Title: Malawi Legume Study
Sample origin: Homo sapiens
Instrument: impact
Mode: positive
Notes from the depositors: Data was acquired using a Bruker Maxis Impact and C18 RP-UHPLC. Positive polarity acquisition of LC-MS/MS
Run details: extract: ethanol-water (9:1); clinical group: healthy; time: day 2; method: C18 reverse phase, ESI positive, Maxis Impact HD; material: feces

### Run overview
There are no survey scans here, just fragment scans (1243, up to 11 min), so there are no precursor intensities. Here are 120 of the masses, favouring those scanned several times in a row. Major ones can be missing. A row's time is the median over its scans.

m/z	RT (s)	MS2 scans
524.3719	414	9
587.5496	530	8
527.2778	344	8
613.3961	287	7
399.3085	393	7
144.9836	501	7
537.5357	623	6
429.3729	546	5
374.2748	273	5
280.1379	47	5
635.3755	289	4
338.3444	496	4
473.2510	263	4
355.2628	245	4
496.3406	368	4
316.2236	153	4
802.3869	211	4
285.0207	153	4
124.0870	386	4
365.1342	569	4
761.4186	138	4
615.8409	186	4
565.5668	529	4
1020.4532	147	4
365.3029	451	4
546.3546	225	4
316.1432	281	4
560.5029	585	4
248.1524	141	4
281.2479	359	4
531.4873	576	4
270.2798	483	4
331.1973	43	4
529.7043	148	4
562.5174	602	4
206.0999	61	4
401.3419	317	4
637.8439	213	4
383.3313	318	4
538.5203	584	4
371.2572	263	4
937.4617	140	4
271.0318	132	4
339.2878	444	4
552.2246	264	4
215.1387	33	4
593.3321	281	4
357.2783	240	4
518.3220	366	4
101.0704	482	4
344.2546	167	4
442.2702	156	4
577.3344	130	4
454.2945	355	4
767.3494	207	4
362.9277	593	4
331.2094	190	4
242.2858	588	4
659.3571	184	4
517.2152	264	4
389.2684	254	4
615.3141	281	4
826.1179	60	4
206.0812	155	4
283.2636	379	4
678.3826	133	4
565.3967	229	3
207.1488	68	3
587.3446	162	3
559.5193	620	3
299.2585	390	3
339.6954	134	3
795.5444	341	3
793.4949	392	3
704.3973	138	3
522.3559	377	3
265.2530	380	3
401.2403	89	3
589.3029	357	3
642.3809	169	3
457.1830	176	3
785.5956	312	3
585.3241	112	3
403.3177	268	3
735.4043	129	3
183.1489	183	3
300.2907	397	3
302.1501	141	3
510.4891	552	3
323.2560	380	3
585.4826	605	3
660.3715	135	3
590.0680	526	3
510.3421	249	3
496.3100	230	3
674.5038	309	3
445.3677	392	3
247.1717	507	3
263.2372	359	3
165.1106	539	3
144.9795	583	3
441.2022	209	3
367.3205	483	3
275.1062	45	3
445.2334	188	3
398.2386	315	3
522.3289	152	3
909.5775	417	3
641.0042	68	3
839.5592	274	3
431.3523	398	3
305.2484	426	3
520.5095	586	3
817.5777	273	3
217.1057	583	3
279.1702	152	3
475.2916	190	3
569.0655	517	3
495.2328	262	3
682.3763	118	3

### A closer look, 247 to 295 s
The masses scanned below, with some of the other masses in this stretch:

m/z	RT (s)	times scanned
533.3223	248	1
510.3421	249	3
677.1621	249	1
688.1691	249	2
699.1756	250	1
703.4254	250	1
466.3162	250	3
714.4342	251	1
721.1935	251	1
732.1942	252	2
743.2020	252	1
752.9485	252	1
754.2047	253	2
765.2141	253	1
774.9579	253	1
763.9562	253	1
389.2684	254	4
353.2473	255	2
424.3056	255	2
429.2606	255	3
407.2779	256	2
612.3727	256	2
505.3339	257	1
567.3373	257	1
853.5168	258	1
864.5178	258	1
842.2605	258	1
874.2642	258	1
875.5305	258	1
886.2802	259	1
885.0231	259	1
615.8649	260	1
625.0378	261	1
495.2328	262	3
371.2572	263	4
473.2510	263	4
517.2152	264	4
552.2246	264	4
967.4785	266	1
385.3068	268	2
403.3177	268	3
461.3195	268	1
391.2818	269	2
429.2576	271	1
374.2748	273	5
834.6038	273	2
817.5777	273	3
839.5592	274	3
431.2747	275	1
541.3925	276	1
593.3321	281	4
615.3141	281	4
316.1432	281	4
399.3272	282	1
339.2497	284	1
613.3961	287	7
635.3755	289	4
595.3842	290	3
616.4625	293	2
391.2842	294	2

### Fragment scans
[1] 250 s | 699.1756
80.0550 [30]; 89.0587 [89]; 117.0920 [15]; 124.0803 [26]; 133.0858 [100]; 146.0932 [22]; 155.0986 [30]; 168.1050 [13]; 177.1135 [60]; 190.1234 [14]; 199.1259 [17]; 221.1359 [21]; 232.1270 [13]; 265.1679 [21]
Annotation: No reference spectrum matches. No confident formula. By mass alone: 89.0587 C4H9O2+. Possible markers: 89.0587 (polyethylene glycol unit).

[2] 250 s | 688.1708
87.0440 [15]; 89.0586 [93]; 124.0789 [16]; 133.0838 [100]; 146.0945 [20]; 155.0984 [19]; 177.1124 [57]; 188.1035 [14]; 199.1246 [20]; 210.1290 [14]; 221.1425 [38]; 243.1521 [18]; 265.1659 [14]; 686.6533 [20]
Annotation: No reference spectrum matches. No confident formula. By mass alone: 89.0586 C4H9O2+, 87.0440 C4H7O2+. Possible markers: 89.0586 (polyethylene glycol unit).

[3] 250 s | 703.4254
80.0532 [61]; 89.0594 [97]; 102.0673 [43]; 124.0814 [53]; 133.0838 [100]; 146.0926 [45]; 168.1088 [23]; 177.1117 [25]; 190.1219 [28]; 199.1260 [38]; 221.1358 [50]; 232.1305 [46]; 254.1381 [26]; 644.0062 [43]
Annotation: Best ion formula, uncertain: C36H63O13+. This ion alone may not settle the call. Much of the strong signal is not assigned to this ion.

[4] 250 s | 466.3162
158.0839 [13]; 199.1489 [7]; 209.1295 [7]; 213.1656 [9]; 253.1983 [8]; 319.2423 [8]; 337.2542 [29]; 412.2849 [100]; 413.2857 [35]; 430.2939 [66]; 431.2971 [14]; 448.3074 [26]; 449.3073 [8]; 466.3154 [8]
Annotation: Likely glycocholic acid, CC(CCC(=O)NCC(=O)O)C1CCC2C3C(O)CC4CC(O)CCC4(C)C3CC(O)C12C or a close isomer (C26H43NO6, [M+H]+). Confidence 0.87. Class: Steroids and steroid derivatives. A better scan would help confirm this.
Structure candidates for C26H43NO6 [M+H]+, most likely first: glycocholic acid, CC(CCC(=O)NCC(=O)O)C1CCC2C3C(O)CC4CC(O)CCC4(C)C3CC(O)C12C, p=15%; CC(CCC(=O)NCC(=O)O)C1CCC2C3(O)CCC4CC(O)CCC4(C)C3CC(O)C12C, p=13%; glycohyocholic acid, CC(CCC(=O)NCC(=O)O)C1CCC2C3C(O)C(O)C4CC(O)CCC4(C)C3CCC12C, p=12%; CC(CCC(=O)O)C1CCC2C3C(O)CC4CC(O)CC(C(=O)CN)C4(C)C3CC(O)C12C, p=6%; CC(CCC(=O)NCC(=O)O)C1CCC2C3CC(O)C4CC(O)CCC4(C)C3CC(O)C12C, p=4%; not listed, p=50%
Annotated peaks: 199.1489 C15H19+; 319.2423 C24H31+; 412.2849 C26H38NO3+ (loss of 3 H2O); 430.2939 C26H40NO4+ (loss of 2 H2O); 448.3074 C26H42NO5+ (loss of H2O); 466.3154 C26H44NO6+ precursor

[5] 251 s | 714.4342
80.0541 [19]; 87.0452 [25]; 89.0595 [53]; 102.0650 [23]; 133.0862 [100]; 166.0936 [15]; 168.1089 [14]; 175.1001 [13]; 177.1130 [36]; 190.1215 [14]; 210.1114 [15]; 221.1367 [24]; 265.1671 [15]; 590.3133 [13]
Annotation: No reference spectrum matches. No confident formula. By mass alone: 133.0862 C6H13O3+, 102.0650 C3H8N3O+, 89.0595 C4H9O2+. Possible markers: 133.0862 (polyethylene glycol unit), 89.0595 (polyethylene glycol unit).

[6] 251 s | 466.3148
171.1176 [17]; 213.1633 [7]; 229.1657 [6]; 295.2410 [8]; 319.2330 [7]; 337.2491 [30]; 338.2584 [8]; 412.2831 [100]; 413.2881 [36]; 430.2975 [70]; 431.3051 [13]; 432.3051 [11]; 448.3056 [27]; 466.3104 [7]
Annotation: Ion C26H44NO6+, likely [M+H]+ of C26H43NO6; structure open. Confidence 0.88. Class: Steroids and steroid derivatives. A better scan would help confirm this.
Structure candidates for C26H43NO6 [M+H]+, most likely first: glycohyocholic acid, CC(CCC(=O)NCC(=O)O)C1CCC2C3C(O)C(O)C4CC(O)CCC4(C)C3CCC12C, p=8%; CC(CCC(=O)NCC(=O)O)C1CCC2C3(O)CCC4CC(O)CCC4(C)C3CC(O)C12C, p=6%; glycocholic acid, CC(CCC(=O)NCC(=O)O)C1CCC2C3C(O)CC4CC(O)CCC4(C)C3CC(O)C12C, p=6%; not listed, p=80%
Annotated peaks: 213.1633 C16H21+; 412.2831 C26H38NO3+ (loss of 3 H2O); 448.3056 C26H42NO5+ (loss of H2O); 466.3104 C26H44NO6+ precursor

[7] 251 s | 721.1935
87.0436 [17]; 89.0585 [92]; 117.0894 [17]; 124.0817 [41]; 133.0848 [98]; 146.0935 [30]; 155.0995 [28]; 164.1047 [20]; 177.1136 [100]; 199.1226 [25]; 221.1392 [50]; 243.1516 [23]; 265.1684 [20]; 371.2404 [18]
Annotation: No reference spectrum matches. No confident formula. By mass alone: 89.0585 C4H9O2+, 87.0436 C4H7O2+. Possible markers: 89.0585 (polyethylene glycol unit).

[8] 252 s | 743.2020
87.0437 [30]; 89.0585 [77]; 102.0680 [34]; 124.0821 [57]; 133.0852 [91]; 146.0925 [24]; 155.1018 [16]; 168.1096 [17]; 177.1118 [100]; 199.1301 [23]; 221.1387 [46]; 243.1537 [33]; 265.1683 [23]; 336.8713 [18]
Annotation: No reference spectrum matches. No confident formula. By mass alone: 89.0585 C4H9O2+, 87.0437 C4H7O2+. Possible markers: 89.0585 (polyethylene glycol unit).

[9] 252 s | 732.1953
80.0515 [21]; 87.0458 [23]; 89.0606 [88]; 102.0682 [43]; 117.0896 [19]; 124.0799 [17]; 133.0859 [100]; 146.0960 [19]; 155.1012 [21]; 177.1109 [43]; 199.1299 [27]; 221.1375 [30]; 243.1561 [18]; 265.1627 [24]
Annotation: Best ion formula, uncertain: C37H34NO15+. A better scan would help confirm this.

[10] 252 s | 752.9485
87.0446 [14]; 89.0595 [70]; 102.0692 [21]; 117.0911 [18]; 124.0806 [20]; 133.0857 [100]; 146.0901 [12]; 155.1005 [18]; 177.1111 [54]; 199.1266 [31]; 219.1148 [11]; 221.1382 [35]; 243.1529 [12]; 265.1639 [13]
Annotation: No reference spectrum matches. No confident formula. By mass alone: 117.0911 C6H13O2+, 89.0595 C4H9O2+, 87.0446 C4H7O2+. Possible markers: 89.0595 (polyethylene glycol unit).

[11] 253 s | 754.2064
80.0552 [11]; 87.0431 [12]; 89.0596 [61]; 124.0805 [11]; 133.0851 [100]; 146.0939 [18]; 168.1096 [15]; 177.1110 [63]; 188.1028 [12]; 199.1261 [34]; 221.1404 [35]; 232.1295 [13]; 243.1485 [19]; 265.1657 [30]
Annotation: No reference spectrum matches. No confident formula. By mass alone: 89.0596 C4H9O2+, 87.0431 C4H7O2+. Possible markers: 89.0596 (polyethylene glycol unit).

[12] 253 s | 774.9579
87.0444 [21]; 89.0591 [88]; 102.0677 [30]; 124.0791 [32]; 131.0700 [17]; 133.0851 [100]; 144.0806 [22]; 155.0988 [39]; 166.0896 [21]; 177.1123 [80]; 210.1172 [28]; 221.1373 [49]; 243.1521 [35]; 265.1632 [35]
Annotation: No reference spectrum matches. No confident formula. By mass alone: 144.0806 C10H10N+, 89.0591 C4H9O2+, 87.0444 C4H7O2+. Possible markers: 89.0591 (polyethylene glycol unit).

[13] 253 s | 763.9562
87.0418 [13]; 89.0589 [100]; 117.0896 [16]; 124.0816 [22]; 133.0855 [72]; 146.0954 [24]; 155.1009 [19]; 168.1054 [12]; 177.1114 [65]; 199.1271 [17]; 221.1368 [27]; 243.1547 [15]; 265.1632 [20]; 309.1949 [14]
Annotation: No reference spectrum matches. No confident formula. By mass alone: 146.0954 C10H12N+, 89.0589 C4H9O2+. Possible markers: 89.0589 (polyethylene glycol unit).

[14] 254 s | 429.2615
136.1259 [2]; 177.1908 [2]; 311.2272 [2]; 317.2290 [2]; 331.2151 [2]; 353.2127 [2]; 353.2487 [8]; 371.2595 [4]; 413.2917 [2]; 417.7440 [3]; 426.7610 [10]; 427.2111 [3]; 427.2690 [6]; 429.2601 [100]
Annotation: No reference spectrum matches. No confident formula.

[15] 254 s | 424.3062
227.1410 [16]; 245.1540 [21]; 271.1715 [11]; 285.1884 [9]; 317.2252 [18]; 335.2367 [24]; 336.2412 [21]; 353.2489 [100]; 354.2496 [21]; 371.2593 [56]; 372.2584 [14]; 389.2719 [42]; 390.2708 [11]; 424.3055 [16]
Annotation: The ion is C24H42NO5+. Confidence 0.97. Class: Steroids and steroid derivatives. A better scan would help confirm this.
Annotated peaks: 335.2367 C24H31O+; 353.2489 C24H33O2+; 371.2593 C24H35O3+ (loss of 2 H2O + NH3); 424.3055 C24H42NO5+ precursor

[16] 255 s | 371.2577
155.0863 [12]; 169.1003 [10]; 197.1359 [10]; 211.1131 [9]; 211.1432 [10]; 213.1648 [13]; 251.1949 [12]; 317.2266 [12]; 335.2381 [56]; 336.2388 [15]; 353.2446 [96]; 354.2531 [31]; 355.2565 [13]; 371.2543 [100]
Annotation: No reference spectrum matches. Tentative formulas, best first: C24H35O3+ 0.90. If C24H35O3+: fragments: 353.2446 C24H33O2+, 335.2381 C24H31O+, 317.2266 C24H29+, 169.1003 C13H13+. Neutral losses: 3 H2O to 317.2266.

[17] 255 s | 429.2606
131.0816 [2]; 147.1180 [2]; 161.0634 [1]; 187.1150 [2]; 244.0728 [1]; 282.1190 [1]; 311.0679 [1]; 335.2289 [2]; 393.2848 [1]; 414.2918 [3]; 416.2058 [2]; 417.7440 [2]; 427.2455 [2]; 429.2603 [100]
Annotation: Best ion formula, uncertain: C24H38NaO5+. A better scan would help confirm this.

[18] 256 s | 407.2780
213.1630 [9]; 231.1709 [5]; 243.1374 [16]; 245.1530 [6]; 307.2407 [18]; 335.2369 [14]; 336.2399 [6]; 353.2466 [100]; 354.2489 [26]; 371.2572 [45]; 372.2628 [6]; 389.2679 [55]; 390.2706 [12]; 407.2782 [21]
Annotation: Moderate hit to 3-alpha-7-beta-12-keto, CC(CCC(=O)O)C1CCC2C3C(O)CC4CC(O)CCC4(C)C3CC(=O)C12C; C24H38O5 as [M+H]+. The formula is firmer than the structure. Could also be 7-Ketodeoxycholic acid (CC(CCC(=O)O)C1CCC2C3C(=O)CC4CC(O)CCC4(C)C3CC(O)C12C). Compound class: Lipids and lipid-like molecules > Steroids and steroid derivatives.
Annotated peaks: 213.1630 C16H21+ (loss of C8H18O5); 245.1530 C16H21O2+ (loss of C8H18O3); 307.2407 C23H31+; 335.2369 C24H31O+; 353.2466 C24H33O2+ (loss of 3 H2O); 371.2572 C24H35O3+ (loss of 2 H2O); 389.2679 C24H37O4+ (loss of H2O); 407.2782 C24H39O5+ precursor

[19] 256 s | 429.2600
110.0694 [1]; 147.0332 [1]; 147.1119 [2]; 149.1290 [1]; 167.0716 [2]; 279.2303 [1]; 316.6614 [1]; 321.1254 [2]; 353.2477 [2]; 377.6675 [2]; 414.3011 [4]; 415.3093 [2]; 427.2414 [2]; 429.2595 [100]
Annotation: Appears at about the same time as scan 18, and together they fit one molecule, C24H38O5, as [M+H]+ there and [M+Na]+ here. So this ion is probably C24H38NaO5+.

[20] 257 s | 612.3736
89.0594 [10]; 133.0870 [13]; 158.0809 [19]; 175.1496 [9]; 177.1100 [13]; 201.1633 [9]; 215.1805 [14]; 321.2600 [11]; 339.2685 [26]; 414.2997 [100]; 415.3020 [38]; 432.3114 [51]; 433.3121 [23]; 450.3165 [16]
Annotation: Ion C32H54NO10+, likely [M+H]+ of C32H53NO10; structure open. Confidence 0.90. Class: Steroids and steroid derivatives.
Structure candidates for C32H53NO10 [M+H]+, most likely first: CC(CCC(=O)NCC(=O)O)C1CCC2C3C(O)CC4CC(OC5OC(CO)C(O)C(O)C5O)CCC4(C)C3CCC12C (in silico), p=9%; CC(CCC(=O)NCC(=O)O)C1CCC2C3CCC4CC(OC5OC(CO)C(O)C(O)C5O)CCC4(C)C3CC(O)C12C, p=6%; CC(CCC(=O)NCC(=O)O)C1CCC2C3C(OC4OC(CO)C(O)C(O)C4O)CC4CC(O)CCC4(C)C3CCC12C (in silico), p=3%; not listed, p=82%
Annotated peaks: 89.0594 C4H9O2+; 158.0809 C7H12NO3+; 201.1633 C15H21+; 339.2685 C24H35O+; 414.2997 C26H40NO3+ (loss of C6H14O7); 432.3114 C26H42NO4+ (loss of C6H12O6)

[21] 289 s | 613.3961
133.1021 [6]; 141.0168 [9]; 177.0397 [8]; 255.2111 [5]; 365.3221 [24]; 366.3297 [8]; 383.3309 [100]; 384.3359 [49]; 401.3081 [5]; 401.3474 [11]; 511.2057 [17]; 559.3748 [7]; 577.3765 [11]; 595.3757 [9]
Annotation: Ion C33H57O10+, likely [M+H]+ of C33H56O10; structure open. A better scan would help confirm this. Confidence 0.72.
Structure candidates for C33H56O10 [M+H]+, most likely first: cholestane-3,7,12,25-tetrol-3-glucuronide, CC(CCCC(C)(C)O)C1CCC2C3C(O)CC4CC(OC5OC(C(=O)O)C(O)C(O)C5O)CCC4(C)C3CC(O)C12C, p=18%; not listed, p=82%
Annotated peaks: 177.0397 C6H9O6+; 255.2111 C19H27+; 383.3309 C27H43O+

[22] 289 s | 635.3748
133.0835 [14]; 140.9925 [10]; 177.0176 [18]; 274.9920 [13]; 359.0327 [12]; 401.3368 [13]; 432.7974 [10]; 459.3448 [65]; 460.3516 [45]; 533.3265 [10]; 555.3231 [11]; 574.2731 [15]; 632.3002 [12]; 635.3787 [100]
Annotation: Comes out with scan 21, and the two masses fit one molecule, C33H56O10, as [M+H]+ there and [M+Na]+ here. So this ion is probably C33H56NaO10+.

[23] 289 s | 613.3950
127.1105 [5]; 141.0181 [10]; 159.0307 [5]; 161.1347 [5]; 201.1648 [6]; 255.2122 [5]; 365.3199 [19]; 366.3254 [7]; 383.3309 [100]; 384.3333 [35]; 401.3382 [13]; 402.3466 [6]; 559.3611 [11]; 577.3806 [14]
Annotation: Tentatively cholestane-3,7,12,25-tetrol-3-glucuronide, CC(CCCC(C)(C)O)C1CCC2C3C(O)CC4CC(OC5OC(C(=O)O)C(O)C(O)C5O)CCC4(C)C3CC(O)C12C or a related isomer (C33H56O10, [M+H]+). Confidence 0.51. Class: Steroids and steroid derivatives.
Structure candidates for C33H56O10 [M+H]+, most likely first: cholestane-3,7,12,25-tetrol-3-glucuronide, CC(CCCC(C)(C)O)C1CCC2C3C(O)CC4CC(OC5OC(C(=O)O)C(O)C(O)C5O)CCC4(C)C3CC(O)C12C, p=20%; not listed, p=80%
Annotated peaks: 127.1105 C8H15O+; 141.0181 C6H5O4+; 383.3309 C27H43O+; 401.3382 C27H45O2+; 559.3611 C33H51O7+ (loss of 3 H2O)

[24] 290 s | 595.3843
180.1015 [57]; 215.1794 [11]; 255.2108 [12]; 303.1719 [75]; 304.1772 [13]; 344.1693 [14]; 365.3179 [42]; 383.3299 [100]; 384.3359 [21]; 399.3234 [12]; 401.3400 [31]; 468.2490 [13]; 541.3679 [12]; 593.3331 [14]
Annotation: Best ion formula, uncertain: C33H55O9+. Confidence 0.56.
Structure candidates for C33H56O10 [M+H-H2O]+, most likely first: cholestane-3,7,12,25-tetrol-3-glucuronide, CC(CCCC(C)(C)O)C1CCC2C3C(O)CC4CC(OC5OC(C(=O)O)C(O)C(O)C5O)CCC4(C)C3CC(O)C12C, p=14%; not listed, p=86%
Annotated peaks: 215.1794 C16H23+; 255.2108 C19H27+; 303.1719 C22H23O+; 365.3179 C27H41+; 383.3299 C27H43O+; 399.3234 C27H43O2+ (loss of C6H12O7); 401.3400 C27H45O2+ (loss of C6H10O7)

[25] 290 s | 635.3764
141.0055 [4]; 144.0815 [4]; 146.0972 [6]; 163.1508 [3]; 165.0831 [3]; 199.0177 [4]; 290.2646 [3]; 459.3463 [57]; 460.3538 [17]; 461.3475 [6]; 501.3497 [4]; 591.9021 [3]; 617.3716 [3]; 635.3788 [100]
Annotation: Elutes with scan 23, and together they fit one molecule, C33H56O10, as [M+H]+ there and [M+Na]+ here. So this ion is probably C33H56NaO10+.
Annotated peaks: 461.3475 C25H49O7+ (loss of C8H7NaO3); 635.3788 C33H56NaO10+ precursor

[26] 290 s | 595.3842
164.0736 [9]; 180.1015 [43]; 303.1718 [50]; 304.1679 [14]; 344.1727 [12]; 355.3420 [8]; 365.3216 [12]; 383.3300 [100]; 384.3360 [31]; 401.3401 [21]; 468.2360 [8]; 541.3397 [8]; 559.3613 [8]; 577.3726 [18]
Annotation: The ion is C33H55O9+. A better scan would help confirm this. Confidence 0.93.
Annotated peaks: 303.1718 C22H23O+; 304.1679 C18H24O4+•; 365.3216 C27H41+; 383.3300 C27H43O+; 401.3401 C27H45O2+ (loss of C6H10O7); 559.3613 C33H51O7+ (loss of 2 H2O); 577.3726 C33H53O8+ (loss of H2O)

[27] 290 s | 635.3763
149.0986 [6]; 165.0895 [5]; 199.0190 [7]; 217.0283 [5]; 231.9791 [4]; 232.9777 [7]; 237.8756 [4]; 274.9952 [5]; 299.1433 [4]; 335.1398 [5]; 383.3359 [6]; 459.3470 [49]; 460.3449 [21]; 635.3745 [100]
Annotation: Comes out with scan 23, and together they fit one molecule, C33H56O10, as [M+H]+ there and [M+Na]+ here. The ion is then C33H56NaO10+.
Annotated peaks: 299.1433 C22H19O+; 459.3470 C29H47O4+ (loss of C4H9NaO6); 635.3745 C33H56NaO10+ precursor

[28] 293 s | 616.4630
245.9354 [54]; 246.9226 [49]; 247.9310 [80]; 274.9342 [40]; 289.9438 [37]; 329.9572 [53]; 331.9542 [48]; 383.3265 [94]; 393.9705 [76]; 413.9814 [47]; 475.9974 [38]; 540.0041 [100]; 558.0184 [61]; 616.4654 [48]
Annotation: Best ion formula, uncertain: C30H66NO11+. A better scan would help confirm this. Much of the strong signal is not assigned to this ion.

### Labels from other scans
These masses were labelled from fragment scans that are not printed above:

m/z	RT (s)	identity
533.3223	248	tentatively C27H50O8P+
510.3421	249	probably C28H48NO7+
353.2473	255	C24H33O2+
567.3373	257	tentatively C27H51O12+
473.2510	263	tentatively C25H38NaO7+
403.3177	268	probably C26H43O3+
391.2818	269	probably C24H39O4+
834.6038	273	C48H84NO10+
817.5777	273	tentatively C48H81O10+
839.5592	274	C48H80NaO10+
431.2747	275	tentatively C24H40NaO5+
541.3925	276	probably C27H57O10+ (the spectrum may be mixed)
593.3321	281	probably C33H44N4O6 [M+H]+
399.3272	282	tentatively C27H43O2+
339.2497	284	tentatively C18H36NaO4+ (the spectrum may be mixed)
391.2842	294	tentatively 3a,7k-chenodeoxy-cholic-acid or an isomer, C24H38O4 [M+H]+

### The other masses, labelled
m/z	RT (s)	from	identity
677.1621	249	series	likely a PEG-type polymer or detergent, in a series 44.026 Da apart in neutral mass
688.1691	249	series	likely a PEG-type polymer or detergent, in a series 44.026 Da apart in neutral mass
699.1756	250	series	likely a PEG-type polymer or detergent, in a series 44.026 Da apart in neutral mass
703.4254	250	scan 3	tentatively C36H63O13+ (the spectrum may be mixed)
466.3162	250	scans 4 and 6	likely glycocholic acid or an isomer, C26H43NO6 [M+H]+
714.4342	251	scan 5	not assigned
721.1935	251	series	likely a PEG-type polymer or detergent, in a series 44.026 Da apart in neutral mass
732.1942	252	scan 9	tentatively C37H34NO15+, in a PEG-type series, so probably a contaminant
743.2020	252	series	likely a PEG-type polymer or detergent, in a series 44.026 Da apart in neutral mass
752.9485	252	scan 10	not assigned
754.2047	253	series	likely a PEG-type polymer or detergent, in a series 44.026 Da apart in neutral mass
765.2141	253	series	likely a PEG-type polymer or detergent, in a series 44.026 Da apart in neutral mass
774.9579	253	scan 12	not assigned
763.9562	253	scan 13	not assigned
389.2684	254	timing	probably [M+H-H2O]+ of the molecule that gives 407.2779 (tentatively 3-alpha-7-beta-12-keto or an isomer)
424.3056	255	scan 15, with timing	probably [M+NH4]+ of the molecule that gives 407.2779 (tentatively 3-alpha-7-beta-12-keto or an isomer)
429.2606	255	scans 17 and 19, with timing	probably [M+Na]+ of the molecule that gives 407.2779 (tentatively 3-alpha-7-beta-12-keto or an isomer)
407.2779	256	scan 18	tentatively 3-alpha-7-beta-12-keto or an isomer, C24H38O5 [M+H]+
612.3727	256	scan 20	probably C32H53NO10 [M+H]+
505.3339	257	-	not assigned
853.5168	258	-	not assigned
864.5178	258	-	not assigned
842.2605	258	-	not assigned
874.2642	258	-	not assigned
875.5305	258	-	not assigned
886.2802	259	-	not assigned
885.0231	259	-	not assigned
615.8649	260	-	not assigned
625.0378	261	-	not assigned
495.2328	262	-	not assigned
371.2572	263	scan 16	not assigned
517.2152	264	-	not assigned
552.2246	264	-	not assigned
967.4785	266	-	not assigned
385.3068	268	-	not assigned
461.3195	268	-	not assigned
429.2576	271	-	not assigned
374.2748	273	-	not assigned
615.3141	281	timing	probably [M+Na]+ of the molecule that gives 593.3321 (C33H44N4O6)
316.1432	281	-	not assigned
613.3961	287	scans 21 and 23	tentatively cholestane-3,7,12,25-tetrol-3-glucuronide or an isomer, C33H56O10 [M+H]+
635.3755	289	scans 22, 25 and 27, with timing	probably [M+Na]+ of the molecule that gives 613.3961 (tentatively cholestane-3,7,12,25-tetrol-3-glucuronide or an isomer)
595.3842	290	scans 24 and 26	tentatively C33H55O9+
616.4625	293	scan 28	tentatively C30H66NO11+ (the spectrum may be mixed)

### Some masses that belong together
- At 256 s, 4 masses probably come from one molecule, tentatively 3-alpha-7-beta-12-keto or an isomer (C24H38O5): 407.2779 [M+H]+, 429.2606 [M+Na]+, 424.3056 [M+NH4]+ and 389.2684 [M+H-H2O]+.
- At 281 s, 2 masses probably come from one molecule, C33H44N4O6: 593.3321 [M+H]+ and 615.3141 [M+Na]+.
- At 287 s, 2 masses probably come from one molecule, tentatively cholestane-3,7,12,25-tetrol-3-glucuronide or an isomer (C33H56O10): 613.3961 [M+H]+ and 635.3755 [M+Na]+.